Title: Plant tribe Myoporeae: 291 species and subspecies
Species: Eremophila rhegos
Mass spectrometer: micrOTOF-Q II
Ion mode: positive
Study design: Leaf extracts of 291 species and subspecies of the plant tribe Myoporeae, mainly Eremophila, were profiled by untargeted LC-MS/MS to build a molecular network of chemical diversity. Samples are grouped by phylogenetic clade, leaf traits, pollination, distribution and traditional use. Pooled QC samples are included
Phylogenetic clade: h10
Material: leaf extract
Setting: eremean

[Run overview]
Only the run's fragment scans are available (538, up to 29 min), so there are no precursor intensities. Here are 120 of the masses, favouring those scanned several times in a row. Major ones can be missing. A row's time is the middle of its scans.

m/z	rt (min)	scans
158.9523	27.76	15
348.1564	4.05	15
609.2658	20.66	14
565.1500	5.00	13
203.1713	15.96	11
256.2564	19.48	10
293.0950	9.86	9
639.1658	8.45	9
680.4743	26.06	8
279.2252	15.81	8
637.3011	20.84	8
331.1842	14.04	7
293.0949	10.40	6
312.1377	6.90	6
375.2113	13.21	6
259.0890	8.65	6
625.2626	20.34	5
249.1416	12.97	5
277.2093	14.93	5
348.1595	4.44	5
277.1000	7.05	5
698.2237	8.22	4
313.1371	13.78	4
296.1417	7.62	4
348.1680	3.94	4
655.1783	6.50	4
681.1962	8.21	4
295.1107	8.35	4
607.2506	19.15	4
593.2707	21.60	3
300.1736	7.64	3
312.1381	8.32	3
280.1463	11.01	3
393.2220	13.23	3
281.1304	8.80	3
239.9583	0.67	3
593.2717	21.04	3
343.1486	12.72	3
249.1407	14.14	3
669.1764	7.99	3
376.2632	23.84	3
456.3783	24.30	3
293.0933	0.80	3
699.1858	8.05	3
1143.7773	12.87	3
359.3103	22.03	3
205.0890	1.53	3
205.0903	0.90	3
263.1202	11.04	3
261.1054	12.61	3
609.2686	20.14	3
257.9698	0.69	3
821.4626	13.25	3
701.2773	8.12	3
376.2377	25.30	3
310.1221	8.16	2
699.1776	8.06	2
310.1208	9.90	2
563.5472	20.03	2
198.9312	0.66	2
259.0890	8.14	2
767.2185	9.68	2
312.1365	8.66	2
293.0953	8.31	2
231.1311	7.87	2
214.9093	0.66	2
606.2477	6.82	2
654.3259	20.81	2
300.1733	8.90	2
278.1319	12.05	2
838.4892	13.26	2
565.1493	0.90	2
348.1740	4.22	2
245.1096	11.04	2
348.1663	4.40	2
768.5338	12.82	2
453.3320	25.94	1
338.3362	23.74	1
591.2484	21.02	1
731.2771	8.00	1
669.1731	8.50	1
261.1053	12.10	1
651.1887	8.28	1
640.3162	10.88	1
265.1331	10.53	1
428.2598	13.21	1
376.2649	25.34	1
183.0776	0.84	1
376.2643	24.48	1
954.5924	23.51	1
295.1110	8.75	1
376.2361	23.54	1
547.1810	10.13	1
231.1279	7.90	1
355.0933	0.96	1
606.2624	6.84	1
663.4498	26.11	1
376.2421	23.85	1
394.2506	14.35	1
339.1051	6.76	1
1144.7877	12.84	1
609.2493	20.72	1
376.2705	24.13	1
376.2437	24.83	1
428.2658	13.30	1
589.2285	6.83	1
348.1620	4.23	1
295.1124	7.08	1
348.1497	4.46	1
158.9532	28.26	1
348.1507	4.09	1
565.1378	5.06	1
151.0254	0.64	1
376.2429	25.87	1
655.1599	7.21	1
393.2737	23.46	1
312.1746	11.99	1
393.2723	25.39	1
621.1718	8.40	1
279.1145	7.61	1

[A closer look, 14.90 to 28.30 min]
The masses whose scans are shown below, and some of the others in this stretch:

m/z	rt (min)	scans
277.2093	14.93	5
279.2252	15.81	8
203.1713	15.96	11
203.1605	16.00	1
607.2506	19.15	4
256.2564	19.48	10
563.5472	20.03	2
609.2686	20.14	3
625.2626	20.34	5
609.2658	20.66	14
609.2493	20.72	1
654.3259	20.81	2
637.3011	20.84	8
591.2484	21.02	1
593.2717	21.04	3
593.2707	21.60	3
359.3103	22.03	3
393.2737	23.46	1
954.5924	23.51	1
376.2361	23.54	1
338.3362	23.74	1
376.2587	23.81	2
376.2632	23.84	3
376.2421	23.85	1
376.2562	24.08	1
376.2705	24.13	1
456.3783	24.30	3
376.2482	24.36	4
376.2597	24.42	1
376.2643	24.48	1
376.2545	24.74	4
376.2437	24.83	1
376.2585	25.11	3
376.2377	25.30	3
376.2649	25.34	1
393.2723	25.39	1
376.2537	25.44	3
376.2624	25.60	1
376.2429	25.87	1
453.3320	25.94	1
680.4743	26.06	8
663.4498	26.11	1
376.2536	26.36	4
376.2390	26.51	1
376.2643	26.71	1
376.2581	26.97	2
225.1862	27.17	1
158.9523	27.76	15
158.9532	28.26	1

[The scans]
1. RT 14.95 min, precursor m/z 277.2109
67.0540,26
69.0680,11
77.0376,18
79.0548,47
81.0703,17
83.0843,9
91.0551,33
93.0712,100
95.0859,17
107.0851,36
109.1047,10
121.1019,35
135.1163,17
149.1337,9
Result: Tentative composition C16H30NaO2+. This scan alone may not settle the call.
Peaks: m/z 67.0540 C5H7+; m/z 69.0680 C5H9+; m/z 79.0548 C6H7+; m/z 81.0703 C6H9+; m/z 83.0843 C6H11+; m/z 91.0551 C7H7+; m/z 93.0712 C7H9+; m/z 95.0859 C7H11+; m/z 107.0851 C8H11+; m/z 121.1019 C9H13+; m/z 135.1163 C10H15+; m/z 149.1337 C11H17+

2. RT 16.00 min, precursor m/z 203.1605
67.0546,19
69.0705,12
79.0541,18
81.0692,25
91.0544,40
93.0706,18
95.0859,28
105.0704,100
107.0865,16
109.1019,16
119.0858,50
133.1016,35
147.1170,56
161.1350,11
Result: Composition C11H23O3+; not identified further.
Peaks: m/z 67.0546 C5H7+; m/z 69.0705 C5H9+; m/z 79.0541 C6H7+; m/z 81.0692 C6H9+; m/z 91.0544 C7H7+; m/z 93.0706 C7H9+; m/z 95.0859 C7H11+; m/z 105.0704 C8H9+; m/z 107.0865 C8H11+; m/z 109.1019 C8H13+; m/z 119.0858 C9H11+; m/z 133.1016 C10H13+

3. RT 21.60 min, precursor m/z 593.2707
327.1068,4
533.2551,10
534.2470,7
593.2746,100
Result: Tentative composition C32H42NaO9+. This scan alone may not settle the call.

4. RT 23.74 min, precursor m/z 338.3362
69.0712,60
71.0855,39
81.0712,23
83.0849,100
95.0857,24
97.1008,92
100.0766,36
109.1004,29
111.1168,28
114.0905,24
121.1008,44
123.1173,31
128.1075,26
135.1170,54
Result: Tentatively the lipid FA 22:1 amide (C22H43NO, [M+H]+).
Peaks: m/z 69.0712 C5H9+; m/z 71.0855 C5H11+; m/z 81.0712 C6H9+; m/z 83.0849 C6H11+; m/z 95.0857 C7H11+; m/z 97.1008 C7H13+; m/z 100.0766 C5H10NO+; m/z 109.1004 C8H13+; m/z 111.1168 C8H15+; m/z 114.0905 C6H12NO+; m/z 121.1008 C9H13+; m/z 123.1173 C9H15+; m/z 128.1075 C7H14NO+; m/z 135.1170 C10H15+

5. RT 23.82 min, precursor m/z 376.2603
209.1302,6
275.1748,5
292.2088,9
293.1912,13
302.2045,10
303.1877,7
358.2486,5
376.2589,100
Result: Tentative composition C21H34N3O3+.

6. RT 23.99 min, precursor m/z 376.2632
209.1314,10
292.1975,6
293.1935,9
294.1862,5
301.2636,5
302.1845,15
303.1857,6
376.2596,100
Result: C21H34N3O3+; most likely C21H33N3O3 as [M+H]+. No structure assigned.
Ranked candidates for C21H33N3O3 [M+H]+: 51% CC(C)(C)C(=O)Nc1cc(NC(=O)C(C)(C)C)cc(NC(=O)C(C)(C)C)c1; 4% N-[3,5-bis(2-methylbutanoylamino)phenyl]-2-methylbutanamide, CCC(C)C(=O)Nc1cc(NC(=O)C(C)CC)cc(NC(=O)C(C)CC)c1; 45% none of these
Peaks: m/z 294.1862 C20H24NO+; m/z 301.2636 C20H33N2+; m/z 302.1845 C17H24N3O2+; m/z 376.2596 C21H34N3O3+ (precursor)

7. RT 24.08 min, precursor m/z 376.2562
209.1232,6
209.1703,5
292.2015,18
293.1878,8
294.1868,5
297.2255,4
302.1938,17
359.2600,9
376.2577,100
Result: Tentative composition C21H34N3O3+. This scan alone may not settle the call.

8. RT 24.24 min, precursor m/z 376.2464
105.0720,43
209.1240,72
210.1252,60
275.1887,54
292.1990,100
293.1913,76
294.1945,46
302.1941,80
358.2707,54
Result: Tentative composition C22H34NO4+. This scan alone may not settle the call.

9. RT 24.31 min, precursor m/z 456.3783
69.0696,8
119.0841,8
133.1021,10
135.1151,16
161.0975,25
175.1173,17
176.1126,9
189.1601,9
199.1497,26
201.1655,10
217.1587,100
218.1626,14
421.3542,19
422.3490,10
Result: Tentative composition C30H50NO2+. The call may need more than this one scan.
Peaks: m/z 69.0696 C5H9+; m/z 119.0841 C9H11+; m/z 133.1021 C10H13+; m/z 135.1151 C10H15+; m/z 161.0975 C11H13O+; m/z 199.1497 C15H19+; m/z 201.1655 C15H21+; m/z 217.1587 C15H21O+

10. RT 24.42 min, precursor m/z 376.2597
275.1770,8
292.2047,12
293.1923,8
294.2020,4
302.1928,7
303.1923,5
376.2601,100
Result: Tentative composition C21H34N3O3+. This scan alone may not settle the call.

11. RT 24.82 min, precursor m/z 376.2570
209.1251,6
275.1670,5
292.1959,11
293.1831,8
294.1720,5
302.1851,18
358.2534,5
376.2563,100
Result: Tentatively CC(C)(C)C(=O)Nc1cc(NC(=O)C(C)(C)C)cc(NC(=O)C(C)(C)C)c1 (C21H33N3O3, [M+H]+). This scan alone may not settle the call.
Ranked candidates for C21H33N3O3 [M+H]+: 56% CC(C)(C)C(=O)Nc1cc(NC(=O)C(C)(C)C)cc(NC(=O)C(C)(C)C)c1; 44% none of these
Peaks: m/z 293.1831 C16H25N2O3+; m/z 302.1851 C17H24N3O2+; m/z 376.2563 C21H34N3O3+ (precursor)

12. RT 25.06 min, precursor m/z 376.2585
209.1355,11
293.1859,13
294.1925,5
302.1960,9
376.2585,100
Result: Tentatively CC(C)(C)C(=O)Nc1cc(NC(=O)C(C)(C)C)cc(NC(=O)C(C)(C)C)c1 (C21H33N3O3, [M+H]+). This scan alone may not settle the call.
Ranked candidates for C21H33N3O3 [M+H]+: 64% CC(C)(C)C(=O)Nc1cc(NC(=O)C(C)(C)C)cc(NC(=O)C(C)(C)C)c1; 36% none of these
Peaks: m/z 293.1859 C16H25N2O3+; m/z 376.2585 C21H34N3O3+ (precursor)

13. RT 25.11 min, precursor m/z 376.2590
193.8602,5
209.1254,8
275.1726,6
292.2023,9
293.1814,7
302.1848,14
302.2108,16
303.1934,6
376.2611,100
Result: Tentatively CC(C)(C)C(=O)Nc1cc(NC(=O)C(C)(C)C)cc(NC(=O)C(C)(C)C)c1 (C21H33N3O3, [M+H]+). This scan alone may not settle the call.
Ranked candidates for C21H33N3O3 [M+H]+: 59% CC(C)(C)C(=O)Nc1cc(NC(=O)C(C)(C)C)cc(NC(=O)C(C)(C)C)c1; 41% none of these
Peaks: m/z 275.1726 C16H23N2O2+; m/z 302.1848 C17H24N3O2+; m/z 302.2108 C19H28NO2+; m/z 303.1934 C19H27O3+; m/z 376.2611 C21H34N3O3+ (precursor)

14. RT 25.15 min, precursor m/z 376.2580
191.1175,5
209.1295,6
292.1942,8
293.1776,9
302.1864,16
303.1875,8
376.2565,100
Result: Tentatively CC(C)(C)C(=O)Nc1cc(NC(=O)C(C)(C)C)cc(NC(=O)C(C)(C)C)c1 (C21H33N3O3, [M+H]+). Class: Benzene and substituted derivatives. This scan alone may not settle the call.
Ranked candidates for C21H33N3O3 [M+H]+: 66% CC(C)(C)C(=O)Nc1cc(NC(=O)C(C)(C)C)cc(NC(=O)C(C)(C)C)c1; 34% none of these
Peaks: m/z 191.1175 C11H15N2O+; m/z 209.1295 C11H17N2O2+; m/z 302.1864 C17H24N3O2+; m/z 376.2565 C21H34N3O3+ (precursor)

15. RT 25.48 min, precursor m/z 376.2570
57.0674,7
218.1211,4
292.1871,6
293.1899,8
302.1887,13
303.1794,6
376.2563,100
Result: [M+H]+ of C21H33N3O3, probably CC(C)(C)C(=O)Nc1cc(NC(=O)C(C)(C)C)cc(NC(=O)C(C)(C)C)c1. This scan alone may not settle the call.
Ranked candidates for C21H33N3O3 [M+H]+: 72% CC(C)(C)C(=O)Nc1cc(NC(=O)C(C)(C)C)cc(NC(=O)C(C)(C)C)c1; 28% none of these
Peaks: m/z 292.1871 C17H26NO3+; m/z 302.1887 C17H24N3O2+; m/z 376.2563 C21H34N3O3+ (precursor)

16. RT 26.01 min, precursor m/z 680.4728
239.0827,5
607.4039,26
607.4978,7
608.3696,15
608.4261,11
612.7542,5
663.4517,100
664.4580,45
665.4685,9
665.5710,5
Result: Tentatively Tris(2,4-di-tert-butylphenyl)phosphate, CC(C)(C)c1ccc(OP(=O)(Oc2ccc(C(C)(C)C)cc2C(C)(C)C)Oc2ccc(C(C)(C)C)cc2C(C)(C)C)c(C(C)(C)C)c1 (C42H63O4P, [M+NH4]+). This scan alone may not settle the call.
Ranked candidates for C42H63O4P [M+NH4]+: 58% Tris(2,4-di-tert-butylphenyl)phosphate, CC(C)(C)c1ccc(OP(=O)(Oc2ccc(C(C)(C)C)cc2C(C)(C)C)Oc2ccc(C(C)(C)C)cc2C(C)(C)C)c(C(C)(C)C)c1; 42% none of these
Peaks: m/z 608.4261 C38H59NO3P+; m/z 663.4517 C42H64O4P+

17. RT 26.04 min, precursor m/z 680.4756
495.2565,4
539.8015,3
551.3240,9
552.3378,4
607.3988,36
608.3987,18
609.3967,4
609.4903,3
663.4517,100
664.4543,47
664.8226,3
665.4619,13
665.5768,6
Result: Tentative composition C42H67NO4P+. Another ion of the same compound would help confirm this.
Peaks: m/z 551.3240 C34H48O4P+; m/z 663.4517 C42H64O4P+

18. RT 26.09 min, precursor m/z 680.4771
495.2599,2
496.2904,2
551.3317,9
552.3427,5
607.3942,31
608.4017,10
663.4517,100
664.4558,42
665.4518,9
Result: Tentative composition C42H67NO4P+. Another ion of the same compound would help confirm this.
Peaks: m/z 551.3317 C34H48O4P+; m/z 607.3942 C38H56O4P+; m/z 663.4517 C42H64O4P+

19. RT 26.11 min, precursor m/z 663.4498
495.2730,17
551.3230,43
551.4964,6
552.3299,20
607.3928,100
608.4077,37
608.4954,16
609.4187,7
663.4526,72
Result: Appears at about the same time as scan 16, and the two masses fit one molecule, C42H63O4P, as [M+NH4]+ there and [M+H]+ here. The ion is then C42H64O4P+.
Ranked candidates for C42H63O4P [M+H]+: 23% Tris(2,4-di-tert-butylphenyl)phosphate, CC(C)(C)c1ccc(OP(=O)(Oc2ccc(C(C)(C)C)cc2C(C)(C)C)Oc2ccc(C(C)(C)C)cc2C(C)(C)C)c(C(C)(C)C)c1; 4% tris(2,5-ditert-butylphenyl) phosphate, CC(C)(C)c1ccc(C(C)(C)C)c(OP(=O)(Oc2cc(C(C)(C)C)ccc2C(C)(C)C)Oc2cc(C(C)(C)C)ccc2C(C)(C)C)c1; 73% none of these
Peaks: m/z 551.3230 C34H48O4P+; m/z 607.3928 C38H56O4P+; m/z 663.4526 C42H64O4P+ (precursor)

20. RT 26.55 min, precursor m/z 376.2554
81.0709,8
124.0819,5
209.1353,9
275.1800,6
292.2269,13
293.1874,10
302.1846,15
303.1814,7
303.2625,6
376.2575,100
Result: C21H34N3O3+; most likely C21H33N3O3 as [M+H]+. No structure assigned. This scan alone may not settle the call.
Ranked candidates for C21H33N3O3 [M+H]+: 33% CC(C)(C)C(=O)Nc1cc(NC(=O)C(C)(C)C)cc(NC(=O)C(C)(C)C)c1; 5% N-[3,5-bis(2-methylbutanoylamino)phenyl]-2-methylbutanamide, CCC(C)C(=O)Nc1cc(NC(=O)C(C)CC)cc(NC(=O)C(C)CC)c1; 3% CC(C)(C)C(=O)Nc1ccc(NC(=O)C(C)(C)C)c(NC(=O)C(C)(C)C)c1; 3% N-[3,5-bis(3-methylbutanoylamino)phenyl]-3-methylbutanamide, CC(C)CC(=O)Nc1cc(NC(=O)CC(C)C)cc(NC(=O)CC(C)C)c1; 56% none of these
Peaks: m/z 81.0709 C6H9+; m/z 292.2269 C18H30NO2+; m/z 302.1846 C17H24N3O2+; m/z 376.2575 C21H34N3O3+ (precursor)

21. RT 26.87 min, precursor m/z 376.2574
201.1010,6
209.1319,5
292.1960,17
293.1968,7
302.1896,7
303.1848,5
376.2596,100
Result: C21H34N3O3+; most likely C21H33N3O3 as [M+H]+. No structure assigned. This scan alone may not settle the call.
Ranked candidates for C21H33N3O3 [M+H]+: 33% CC(C)(C)C(=O)Nc1cc(NC(=O)C(C)(C)C)cc(NC(=O)C(C)(C)C)c1; 5% N-[3,5-bis(2-methylbutanoylamino)phenyl]-2-methylbutanamide, CCC(C)C(=O)Nc1cc(NC(=O)C(C)CC)cc(NC(=O)C(C)CC)c1; 3% CC(C)(C)C(=O)Nc1ccc(NC(=O)C(C)(C)C)c(NC(=O)C(C)(C)C)c1; 3% N-[3,5-bis(3-methylbutanoylamino)phenyl]-3-methylbutanamide, CC(C)CC(=O)Nc1cc(NC(=O)CC(C)C)cc(NC(=O)CC(C)C)c1; 56% none of these
Peaks: m/z 201.1010 C12H13N2O+; m/z 302.1896 C17H24N3O2+; m/z 376.2596 C21H34N3O3+ (precursor)

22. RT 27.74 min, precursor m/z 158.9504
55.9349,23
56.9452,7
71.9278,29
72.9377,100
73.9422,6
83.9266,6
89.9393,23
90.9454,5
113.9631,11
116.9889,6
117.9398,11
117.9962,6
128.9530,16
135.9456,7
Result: Reads as inorganic or metal-containing ion.

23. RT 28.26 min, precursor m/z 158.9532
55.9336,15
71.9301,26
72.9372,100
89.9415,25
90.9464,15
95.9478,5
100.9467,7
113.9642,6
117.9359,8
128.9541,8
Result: Reads as inorganic or metal-containing ion.

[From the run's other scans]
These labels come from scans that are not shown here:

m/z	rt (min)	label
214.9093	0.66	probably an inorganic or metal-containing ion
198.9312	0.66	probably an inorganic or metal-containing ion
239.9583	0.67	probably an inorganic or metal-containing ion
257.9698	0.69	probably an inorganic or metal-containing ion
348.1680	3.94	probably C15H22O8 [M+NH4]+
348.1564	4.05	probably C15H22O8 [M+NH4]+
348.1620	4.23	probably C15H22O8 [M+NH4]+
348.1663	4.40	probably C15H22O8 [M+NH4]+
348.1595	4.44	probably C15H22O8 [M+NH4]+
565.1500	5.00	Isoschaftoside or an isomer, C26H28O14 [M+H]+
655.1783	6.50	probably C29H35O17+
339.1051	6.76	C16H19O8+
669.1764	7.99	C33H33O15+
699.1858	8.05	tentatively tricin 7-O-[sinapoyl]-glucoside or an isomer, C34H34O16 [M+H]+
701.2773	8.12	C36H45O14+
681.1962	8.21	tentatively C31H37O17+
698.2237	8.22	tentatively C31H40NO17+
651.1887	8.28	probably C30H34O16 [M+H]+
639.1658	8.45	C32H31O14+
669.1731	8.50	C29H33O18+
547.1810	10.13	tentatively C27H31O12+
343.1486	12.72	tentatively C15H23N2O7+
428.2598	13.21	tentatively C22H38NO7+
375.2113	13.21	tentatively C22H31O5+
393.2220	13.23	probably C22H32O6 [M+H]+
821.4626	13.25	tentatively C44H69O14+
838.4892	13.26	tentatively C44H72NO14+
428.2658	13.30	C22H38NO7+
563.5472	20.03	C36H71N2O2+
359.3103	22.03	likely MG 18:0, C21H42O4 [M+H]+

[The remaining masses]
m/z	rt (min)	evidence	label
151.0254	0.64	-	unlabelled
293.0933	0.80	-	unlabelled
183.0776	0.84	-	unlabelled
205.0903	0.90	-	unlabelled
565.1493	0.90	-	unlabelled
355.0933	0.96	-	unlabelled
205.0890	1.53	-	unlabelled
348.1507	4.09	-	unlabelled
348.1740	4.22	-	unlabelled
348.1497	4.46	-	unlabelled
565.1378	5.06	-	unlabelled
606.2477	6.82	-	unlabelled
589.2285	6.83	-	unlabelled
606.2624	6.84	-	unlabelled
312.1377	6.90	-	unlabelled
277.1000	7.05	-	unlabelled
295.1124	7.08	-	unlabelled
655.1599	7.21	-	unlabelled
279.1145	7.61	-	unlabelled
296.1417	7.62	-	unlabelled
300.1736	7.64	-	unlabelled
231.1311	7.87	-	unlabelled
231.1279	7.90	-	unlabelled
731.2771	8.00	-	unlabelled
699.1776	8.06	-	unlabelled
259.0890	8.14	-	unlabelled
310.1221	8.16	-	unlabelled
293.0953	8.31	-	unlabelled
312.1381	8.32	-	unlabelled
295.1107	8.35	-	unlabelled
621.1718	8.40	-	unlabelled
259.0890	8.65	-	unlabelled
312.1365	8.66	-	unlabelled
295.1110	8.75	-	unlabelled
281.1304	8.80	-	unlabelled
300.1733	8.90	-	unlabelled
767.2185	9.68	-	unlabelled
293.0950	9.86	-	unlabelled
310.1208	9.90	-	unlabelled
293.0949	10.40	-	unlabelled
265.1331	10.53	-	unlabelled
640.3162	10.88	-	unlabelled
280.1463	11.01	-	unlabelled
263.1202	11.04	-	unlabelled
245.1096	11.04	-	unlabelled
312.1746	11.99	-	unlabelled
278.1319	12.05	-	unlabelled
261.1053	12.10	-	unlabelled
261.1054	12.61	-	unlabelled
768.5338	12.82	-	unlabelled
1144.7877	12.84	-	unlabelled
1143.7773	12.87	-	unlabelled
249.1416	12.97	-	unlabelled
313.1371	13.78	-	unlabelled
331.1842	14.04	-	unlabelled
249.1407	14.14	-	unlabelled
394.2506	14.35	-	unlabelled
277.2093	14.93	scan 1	tentatively C16H30NaO2+
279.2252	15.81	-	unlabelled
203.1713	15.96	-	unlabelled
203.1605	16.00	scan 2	C11H23O3+
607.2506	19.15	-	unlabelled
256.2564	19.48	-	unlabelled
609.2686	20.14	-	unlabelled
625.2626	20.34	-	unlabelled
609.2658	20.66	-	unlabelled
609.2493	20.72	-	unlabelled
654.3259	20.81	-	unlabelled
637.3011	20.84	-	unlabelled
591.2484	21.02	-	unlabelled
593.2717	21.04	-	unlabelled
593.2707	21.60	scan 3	tentatively C32H42NaO9+
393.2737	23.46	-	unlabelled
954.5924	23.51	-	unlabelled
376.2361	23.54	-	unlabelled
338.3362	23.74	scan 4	tentatively FA 22:1 amide, C22H43NO [M+H]+, usually a lab contaminant
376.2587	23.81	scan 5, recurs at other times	tentatively C21H34N3O3+ (perhaps background, or a peak's tail)
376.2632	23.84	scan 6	probably C21H33N3O3 [M+H]+
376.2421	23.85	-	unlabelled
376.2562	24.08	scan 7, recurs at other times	tentatively C21H34N3O3+ (perhaps background, or a peak's tail)
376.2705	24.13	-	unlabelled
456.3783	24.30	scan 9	tentatively C30H50NO2+
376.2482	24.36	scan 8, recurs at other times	tentatively C22H34NO4+ (perhaps background, or a peak's tail)
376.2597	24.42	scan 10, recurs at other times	tentatively C21H34N3O3+ (perhaps background, or a peak's tail)
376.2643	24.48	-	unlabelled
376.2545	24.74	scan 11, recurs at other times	tentatively CC(C)(C)C(=O)Nc1cc(NC(=O)C(C)(C)C)cc(NC(=O)C(C)(C)C)c1, C21H33N3O3 [M+H]+, usually a lab contaminant (perhaps background, or a peak's tail)
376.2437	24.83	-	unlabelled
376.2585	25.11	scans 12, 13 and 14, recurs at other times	tentatively CC(C)(C)C(=O)Nc1cc(NC(=O)C(C)(C)C)cc(NC(=O)C(C)(C)C)c1, C21H33N3O3 [M+H]+, usually a lab contaminant (perhaps background, or a peak's tail)
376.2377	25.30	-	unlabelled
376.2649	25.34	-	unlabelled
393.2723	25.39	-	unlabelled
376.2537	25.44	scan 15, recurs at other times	likely CC(C)(C)C(=O)Nc1cc(NC(=O)C(C)(C)C)cc(NC(=O)C(C)(C)C)c1, C21H33N3O3 [M+H]+, usually a lab contaminant (perhaps background, or a peak's tail)
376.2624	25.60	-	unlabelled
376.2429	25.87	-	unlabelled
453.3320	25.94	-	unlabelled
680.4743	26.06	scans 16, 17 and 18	tentatively Tris(2,4-di-tert-butylphenyl)phosphate, C42H63O4P [M+NH4]+, usually a lab contaminant
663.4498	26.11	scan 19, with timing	probably [M+H]+ of the molecule that gives 680.4743 (tentatively Tris(2,4-di-tert-butylphenyl)phosphate), usually a lab contaminant
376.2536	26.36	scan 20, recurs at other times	probably C21H33N3O3 [M+H]+ (perhaps background, or a peak's tail)
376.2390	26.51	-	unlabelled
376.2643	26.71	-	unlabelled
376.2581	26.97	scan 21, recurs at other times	probably C21H33N3O3 [M+H]+ (perhaps background, or a peak's tail)
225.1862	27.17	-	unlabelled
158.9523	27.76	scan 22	probably an inorganic or metal-containing ion
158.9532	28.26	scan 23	probably an inorganic or metal-containing ion

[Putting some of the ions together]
- At 26.06 min, 2 masses probably come from one molecule, tentatively Tris(2,4-di-tert-butylphenyl)phosphate (C42H63O4P), usually a lab contaminant: 680.4743 [M+NH4]+ and 663.4498 [M+H]+.